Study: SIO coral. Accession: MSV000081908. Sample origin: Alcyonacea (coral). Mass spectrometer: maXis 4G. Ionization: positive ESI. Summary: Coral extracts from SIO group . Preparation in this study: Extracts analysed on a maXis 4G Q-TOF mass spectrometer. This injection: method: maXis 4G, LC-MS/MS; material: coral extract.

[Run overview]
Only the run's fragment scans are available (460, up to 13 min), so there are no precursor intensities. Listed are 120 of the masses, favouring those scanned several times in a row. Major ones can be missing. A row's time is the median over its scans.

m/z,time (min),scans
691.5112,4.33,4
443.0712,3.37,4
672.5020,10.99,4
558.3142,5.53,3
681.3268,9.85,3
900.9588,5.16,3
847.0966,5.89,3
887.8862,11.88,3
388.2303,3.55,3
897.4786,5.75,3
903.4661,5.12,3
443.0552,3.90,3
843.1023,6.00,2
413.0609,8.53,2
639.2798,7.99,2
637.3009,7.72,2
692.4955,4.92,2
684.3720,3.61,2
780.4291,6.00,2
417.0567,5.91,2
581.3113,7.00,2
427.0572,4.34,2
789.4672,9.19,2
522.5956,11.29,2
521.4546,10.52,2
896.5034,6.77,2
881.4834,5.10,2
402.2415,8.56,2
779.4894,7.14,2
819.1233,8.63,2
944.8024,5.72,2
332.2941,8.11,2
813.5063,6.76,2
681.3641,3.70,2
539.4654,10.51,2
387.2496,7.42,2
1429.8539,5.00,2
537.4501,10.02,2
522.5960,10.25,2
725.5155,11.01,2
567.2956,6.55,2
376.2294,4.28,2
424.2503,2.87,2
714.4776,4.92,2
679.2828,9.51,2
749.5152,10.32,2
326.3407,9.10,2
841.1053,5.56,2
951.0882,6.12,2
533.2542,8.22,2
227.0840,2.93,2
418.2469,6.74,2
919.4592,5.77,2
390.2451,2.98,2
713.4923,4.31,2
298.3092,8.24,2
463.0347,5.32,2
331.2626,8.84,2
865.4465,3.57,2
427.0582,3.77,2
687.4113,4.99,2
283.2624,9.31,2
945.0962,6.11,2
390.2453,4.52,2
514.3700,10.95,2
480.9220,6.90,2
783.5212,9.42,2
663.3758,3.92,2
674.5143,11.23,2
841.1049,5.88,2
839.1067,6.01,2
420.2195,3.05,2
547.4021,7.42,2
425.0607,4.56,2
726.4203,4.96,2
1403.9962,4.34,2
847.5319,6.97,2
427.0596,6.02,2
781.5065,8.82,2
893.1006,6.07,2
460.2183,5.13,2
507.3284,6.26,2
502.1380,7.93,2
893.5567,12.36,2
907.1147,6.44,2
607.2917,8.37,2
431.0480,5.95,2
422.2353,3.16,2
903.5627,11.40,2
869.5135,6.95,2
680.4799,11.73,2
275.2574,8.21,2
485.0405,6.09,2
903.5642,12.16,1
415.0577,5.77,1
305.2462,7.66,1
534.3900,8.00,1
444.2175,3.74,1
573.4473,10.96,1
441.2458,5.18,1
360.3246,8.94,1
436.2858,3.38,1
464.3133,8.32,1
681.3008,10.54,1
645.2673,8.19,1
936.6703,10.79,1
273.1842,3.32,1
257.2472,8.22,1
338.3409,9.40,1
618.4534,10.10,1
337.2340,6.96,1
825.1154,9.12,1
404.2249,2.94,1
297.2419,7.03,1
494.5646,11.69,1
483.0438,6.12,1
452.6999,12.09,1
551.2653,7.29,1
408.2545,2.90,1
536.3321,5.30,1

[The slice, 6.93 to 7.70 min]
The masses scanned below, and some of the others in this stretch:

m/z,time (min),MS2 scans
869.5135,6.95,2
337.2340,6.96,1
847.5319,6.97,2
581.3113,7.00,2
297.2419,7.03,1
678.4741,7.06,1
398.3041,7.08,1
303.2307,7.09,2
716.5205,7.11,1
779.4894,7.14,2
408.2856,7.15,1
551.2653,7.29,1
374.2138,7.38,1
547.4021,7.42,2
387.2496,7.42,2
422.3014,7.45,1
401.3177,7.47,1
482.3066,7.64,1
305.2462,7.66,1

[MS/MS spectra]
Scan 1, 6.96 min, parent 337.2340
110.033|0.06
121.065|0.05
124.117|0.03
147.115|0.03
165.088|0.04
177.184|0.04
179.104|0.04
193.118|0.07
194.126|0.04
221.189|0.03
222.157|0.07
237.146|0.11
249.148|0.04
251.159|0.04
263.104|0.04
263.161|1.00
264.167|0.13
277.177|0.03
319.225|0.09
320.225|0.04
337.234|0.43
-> A weak lead: FA 18:1;O2, C18H34O4, [M+Na]+. Confidence 0.56.
Peaks: 337.234 = precursor | 319.225 = C18H32NaO3+ loss of H2O | 263.161 = C14H24NaO3+ loss of C4H10O | 237.146 = C12H22NaO3+ | 179.104 = C9H16NaO2+ | 121.065 = C8H9O+

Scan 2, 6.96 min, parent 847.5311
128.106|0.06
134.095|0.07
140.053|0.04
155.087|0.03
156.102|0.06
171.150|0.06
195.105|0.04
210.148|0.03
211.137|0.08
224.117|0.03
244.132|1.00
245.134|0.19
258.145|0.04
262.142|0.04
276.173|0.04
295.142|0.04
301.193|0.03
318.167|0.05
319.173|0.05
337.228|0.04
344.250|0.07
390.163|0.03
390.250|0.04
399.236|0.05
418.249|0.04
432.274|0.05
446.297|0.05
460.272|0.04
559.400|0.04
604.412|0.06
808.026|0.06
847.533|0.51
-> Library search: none. Formula: undetermined. Low-mass fragments fit 156.102 C8H14NO2+, 134.095 C9H12N+.

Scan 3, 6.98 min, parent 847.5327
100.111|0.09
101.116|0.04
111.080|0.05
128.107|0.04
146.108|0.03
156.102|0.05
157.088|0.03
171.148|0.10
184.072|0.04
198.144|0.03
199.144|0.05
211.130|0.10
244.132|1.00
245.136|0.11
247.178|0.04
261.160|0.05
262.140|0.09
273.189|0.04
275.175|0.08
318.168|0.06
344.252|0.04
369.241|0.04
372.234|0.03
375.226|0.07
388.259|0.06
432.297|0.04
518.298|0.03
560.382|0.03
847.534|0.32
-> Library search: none. Formula: undetermined. Low-mass fragments fit 156.102 C8H14NO2+, 100.111 C6H14N+.

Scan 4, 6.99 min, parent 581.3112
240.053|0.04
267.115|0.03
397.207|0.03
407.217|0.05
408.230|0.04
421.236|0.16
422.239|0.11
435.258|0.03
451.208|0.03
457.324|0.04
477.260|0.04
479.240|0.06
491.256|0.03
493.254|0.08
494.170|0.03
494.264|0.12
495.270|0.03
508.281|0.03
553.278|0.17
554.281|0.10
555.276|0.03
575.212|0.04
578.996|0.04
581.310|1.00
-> Likely formula C35H40N4O4 ([M+H]+, ion C35H41N4O4+). Confidence 0.78.
Peaks: 581.310 = precursor | 553.278 = C33H37N4O4+ loss of C2H4 | 508.281 = C34H38NO3+ loss of CH3N3O | 494.264 = C31H34N4O2+• | 479.240 = C30H31N4O2+ | 477.260 = C28H35N3O4+• | 408.230 = C29H30NO+ | 407.217 = C24H29N3O3+• | 267.115 = C21H15+ | 240.053 = C13H8N2O3+•

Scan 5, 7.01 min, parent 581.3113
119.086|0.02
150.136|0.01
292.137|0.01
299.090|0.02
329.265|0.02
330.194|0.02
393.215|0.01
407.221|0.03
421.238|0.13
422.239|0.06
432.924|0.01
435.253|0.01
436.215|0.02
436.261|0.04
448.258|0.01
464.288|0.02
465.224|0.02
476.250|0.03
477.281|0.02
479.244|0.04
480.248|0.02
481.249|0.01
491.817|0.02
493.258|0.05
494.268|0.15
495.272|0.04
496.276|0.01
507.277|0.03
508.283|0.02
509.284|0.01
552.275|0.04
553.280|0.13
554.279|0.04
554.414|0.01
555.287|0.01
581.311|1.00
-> Likely formula C35H40N4O4 ([M+H]+, ion C35H41N4O4+). Confidence 0.80.
Peaks: 581.311 = precursor | 553.280 = C33H37N4O4+ loss of C2H4 | 508.283 = C34H38NO3+ loss of CH3N3O | 507.277 = C34H37NO3+• | 494.268 = C33H36NO3+ loss of C2H5N3O | 493.258 = C31H33N4O2+ loss of C4H8O2 | 480.248 = C30H32N4O2+• | 448.258 = C27H34N3O3+ | 435.253 = C29H31N4+ | 421.238 = C28H29N4+ | 393.215 = C24H29N2O3+ | 330.194 = C22H24N3+ | 299.090 = C15H13N3O4+• | 119.086 = C9H11+

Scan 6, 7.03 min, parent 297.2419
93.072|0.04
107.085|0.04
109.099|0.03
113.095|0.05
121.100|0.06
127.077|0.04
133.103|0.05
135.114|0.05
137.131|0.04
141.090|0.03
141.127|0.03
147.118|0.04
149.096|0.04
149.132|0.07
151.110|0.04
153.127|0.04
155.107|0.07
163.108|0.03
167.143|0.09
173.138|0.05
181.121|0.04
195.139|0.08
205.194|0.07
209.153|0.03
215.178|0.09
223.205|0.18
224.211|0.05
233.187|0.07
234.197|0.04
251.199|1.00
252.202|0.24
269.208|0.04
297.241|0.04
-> A weak lead: FA 16:2;O ethyl ester, C18H32O3, [M+H]+. Confidence 0.60.
Peaks: 297.241 = precursor | 251.199 = C16H27O2+ loss of C2H6O | 223.205 = C15H27O+ loss of C3H6O2 | 215.178 = C16H23+ | 205.194 = C15H25+ loss of C3H8O3 | 167.143 = C11H19O+ | 153.127 = C10H17O+ | 149.132 = C11H17+ | 121.100 = C9H13+ | 113.095 = C7H13O+ | 107.085 = C8H11+

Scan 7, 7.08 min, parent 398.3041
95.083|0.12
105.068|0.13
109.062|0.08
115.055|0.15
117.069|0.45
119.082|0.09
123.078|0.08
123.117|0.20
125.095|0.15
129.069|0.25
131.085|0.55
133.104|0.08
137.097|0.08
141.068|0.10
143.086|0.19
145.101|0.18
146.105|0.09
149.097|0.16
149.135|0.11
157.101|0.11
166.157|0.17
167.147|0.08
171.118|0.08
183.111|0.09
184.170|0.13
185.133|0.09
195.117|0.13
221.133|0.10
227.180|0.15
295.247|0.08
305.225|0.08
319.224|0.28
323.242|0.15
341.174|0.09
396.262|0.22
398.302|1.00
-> Tentative composition C26H40NO2+.

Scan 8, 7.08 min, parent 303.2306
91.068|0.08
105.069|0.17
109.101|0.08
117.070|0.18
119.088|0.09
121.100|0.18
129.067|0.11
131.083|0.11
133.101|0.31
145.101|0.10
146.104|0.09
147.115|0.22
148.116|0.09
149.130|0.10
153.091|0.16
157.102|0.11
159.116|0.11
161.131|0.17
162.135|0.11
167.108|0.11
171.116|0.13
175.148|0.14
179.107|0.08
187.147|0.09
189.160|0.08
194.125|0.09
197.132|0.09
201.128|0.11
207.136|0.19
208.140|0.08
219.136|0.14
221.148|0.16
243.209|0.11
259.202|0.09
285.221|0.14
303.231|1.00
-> The ion is C20H31O2+. Confidence 1.00.
Peaks: 303.231 = precursor | 285.221 = C20H29O+ loss of H2O | 243.209 = C18H27+ loss of C2H4O2 | 207.136 = C13H19O2+ loss of C7H12 | 201.128 = C14H17O+ | 187.147 = C14H19+ | 179.107 = C11H15O2+ | 175.148 = C13H19+ | 171.116 = C13H15+ | 161.131 = C12H17+ | 159.116 = C12H15+ | 153.091 = C9H13O2+ | 147.115 = C11H15+ | 145.101 = C11H13+ | 133.101 = C10H13+ | 121.100 = C9H13+ | 117.070 = C9H9+ | 109.101 = C8H13+ | 105.069 = C8H9+

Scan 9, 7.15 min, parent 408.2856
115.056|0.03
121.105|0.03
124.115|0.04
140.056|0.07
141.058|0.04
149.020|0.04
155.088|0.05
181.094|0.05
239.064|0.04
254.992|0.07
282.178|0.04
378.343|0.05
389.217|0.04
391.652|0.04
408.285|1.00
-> The ion is C25H39NNaO2+. This ion alone may not settle the call.

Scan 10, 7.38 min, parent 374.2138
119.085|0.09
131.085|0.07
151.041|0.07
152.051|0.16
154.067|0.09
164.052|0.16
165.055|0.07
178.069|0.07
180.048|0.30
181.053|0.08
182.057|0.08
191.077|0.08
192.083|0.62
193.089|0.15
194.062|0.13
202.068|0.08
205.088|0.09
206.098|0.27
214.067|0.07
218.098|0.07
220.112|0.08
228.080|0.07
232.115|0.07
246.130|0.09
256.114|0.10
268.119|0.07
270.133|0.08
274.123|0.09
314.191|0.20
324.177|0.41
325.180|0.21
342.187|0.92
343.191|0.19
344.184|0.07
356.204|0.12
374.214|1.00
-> Tentative composition C22H32NO2S+. Confidence 0.77.
Peaks: 374.214 = precursor | 356.204 = C22H30NOS+ loss of H2O | 342.187 = C21H28NOS+ loss of CH4O | 324.177 = C21H26NS+ | 256.114 = C16H18NS+ | 246.130 = C15H20NS+ | 232.115 = C14H18NS+ | 206.098 = C12H16NS+ | 202.068 = C12H12NS+ | 194.062 = C10H12NOS+ | 192.083 = C11H14NS+ | 180.048 = C9H10NOS+ | 164.052 = C9H10NS+ | 131.085 = C10H11+ | 119.085 = C9H11+

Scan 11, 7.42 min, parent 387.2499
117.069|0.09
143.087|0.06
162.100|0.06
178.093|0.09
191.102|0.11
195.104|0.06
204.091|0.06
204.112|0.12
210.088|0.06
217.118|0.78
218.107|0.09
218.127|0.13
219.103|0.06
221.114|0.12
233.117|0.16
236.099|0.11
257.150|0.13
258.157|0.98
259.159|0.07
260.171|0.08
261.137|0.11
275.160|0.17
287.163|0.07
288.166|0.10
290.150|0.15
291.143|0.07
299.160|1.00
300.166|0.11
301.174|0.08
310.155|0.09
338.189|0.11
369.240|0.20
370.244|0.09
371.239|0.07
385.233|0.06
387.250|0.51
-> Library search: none. Candidate ion formulas, none certain: C19H35N2O6+, score 0.09. Low-mass fragments fit 117.069 C9H9+.

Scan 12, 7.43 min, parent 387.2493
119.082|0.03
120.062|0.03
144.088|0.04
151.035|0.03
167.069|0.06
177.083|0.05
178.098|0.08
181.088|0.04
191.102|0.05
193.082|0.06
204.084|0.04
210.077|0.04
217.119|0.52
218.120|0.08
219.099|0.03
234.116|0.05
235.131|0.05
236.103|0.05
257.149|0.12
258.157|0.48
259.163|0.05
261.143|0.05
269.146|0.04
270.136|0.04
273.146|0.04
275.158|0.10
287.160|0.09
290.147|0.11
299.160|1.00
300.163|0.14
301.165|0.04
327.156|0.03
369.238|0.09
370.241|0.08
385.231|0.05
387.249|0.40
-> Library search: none. Candidate ion formulas, none certain: C22H36NaO4+, score 0.10.

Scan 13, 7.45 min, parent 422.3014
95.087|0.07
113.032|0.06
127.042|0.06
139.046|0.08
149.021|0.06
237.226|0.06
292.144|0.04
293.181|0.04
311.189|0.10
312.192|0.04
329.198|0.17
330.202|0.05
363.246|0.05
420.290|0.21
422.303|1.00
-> Tentative composition C26H41NNaO2+. This ion alone may not settle the call.

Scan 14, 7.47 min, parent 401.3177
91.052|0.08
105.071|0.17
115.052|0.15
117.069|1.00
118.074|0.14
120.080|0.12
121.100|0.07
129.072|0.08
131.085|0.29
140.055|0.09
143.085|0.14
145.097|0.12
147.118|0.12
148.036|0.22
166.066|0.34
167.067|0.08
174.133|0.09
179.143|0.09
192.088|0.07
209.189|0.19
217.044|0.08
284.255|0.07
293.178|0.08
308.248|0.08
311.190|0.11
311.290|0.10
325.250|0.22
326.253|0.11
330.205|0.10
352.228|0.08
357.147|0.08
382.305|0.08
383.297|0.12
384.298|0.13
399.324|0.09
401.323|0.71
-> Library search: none. Formula: undetermined. Low-mass fragments fit 145.097 C6H13N2O2+, 143.085 C11H11+, 131.085 C10H11+, 121.100 C9H13+, 120.080 C8H10N+, 117.069 C9H9+.

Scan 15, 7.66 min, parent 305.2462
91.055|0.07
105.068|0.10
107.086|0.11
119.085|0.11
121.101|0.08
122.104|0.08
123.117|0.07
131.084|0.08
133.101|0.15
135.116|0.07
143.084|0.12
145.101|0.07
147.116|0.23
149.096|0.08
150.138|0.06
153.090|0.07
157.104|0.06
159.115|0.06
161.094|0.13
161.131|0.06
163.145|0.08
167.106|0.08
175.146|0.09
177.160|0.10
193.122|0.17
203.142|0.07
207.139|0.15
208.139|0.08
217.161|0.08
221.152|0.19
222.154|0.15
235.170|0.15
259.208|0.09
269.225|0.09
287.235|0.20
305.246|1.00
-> The ion is C20H33O2+. Confidence 1.00.
Peaks: 305.246 = precursor | 287.235 = C20H31O+ loss of H2O | 269.225 = C20H29+ loss of 2 H2O | 235.170 = C15H23O2+ loss of C5H10 | 221.152 = C14H21O2+ loss of C6H12 | 203.142 = C14H19O+ | 193.122 = C12H17O2+ | 167.106 = C10H15O2+ | 161.131 = C12H17+ | 153.090 = C9H13O2+ | 149.096 = C10H13O+ | 147.116 = C11H15+ | 145.101 = C11H13+ | 143.084 = C11H11+ | 135.116 = C10H15+ | 133.101 = C10H13+ | 131.084 = C10H11+ | 123.117 = C9H15+ | 121.101 = C9H13+ | 119.085 = C9H11+ | 107.086 = C8H11+

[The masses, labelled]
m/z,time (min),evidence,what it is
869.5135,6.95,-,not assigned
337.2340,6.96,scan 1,"tentatively FA 18:1;O2, C18H34O4 [M+Na]+"
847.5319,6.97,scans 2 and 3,not assigned
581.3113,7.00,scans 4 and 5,probably C35H40N4O4 [M+H]+
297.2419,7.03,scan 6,"tentatively FA 16:2;O ethyl ester, C18H32O3 [M+H]+"
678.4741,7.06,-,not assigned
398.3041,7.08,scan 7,tentatively C26H40NO2+
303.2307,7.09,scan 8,C20H31O2+
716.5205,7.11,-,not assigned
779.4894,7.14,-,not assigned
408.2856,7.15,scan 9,probably C25H39NNaO2+
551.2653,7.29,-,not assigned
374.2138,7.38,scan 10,tentatively C22H32NO2S+
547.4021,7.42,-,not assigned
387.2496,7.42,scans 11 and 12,not assigned
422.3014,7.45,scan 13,tentatively C26H41NNaO2+
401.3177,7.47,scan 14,not assigned
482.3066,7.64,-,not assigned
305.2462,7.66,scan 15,C20H33O2+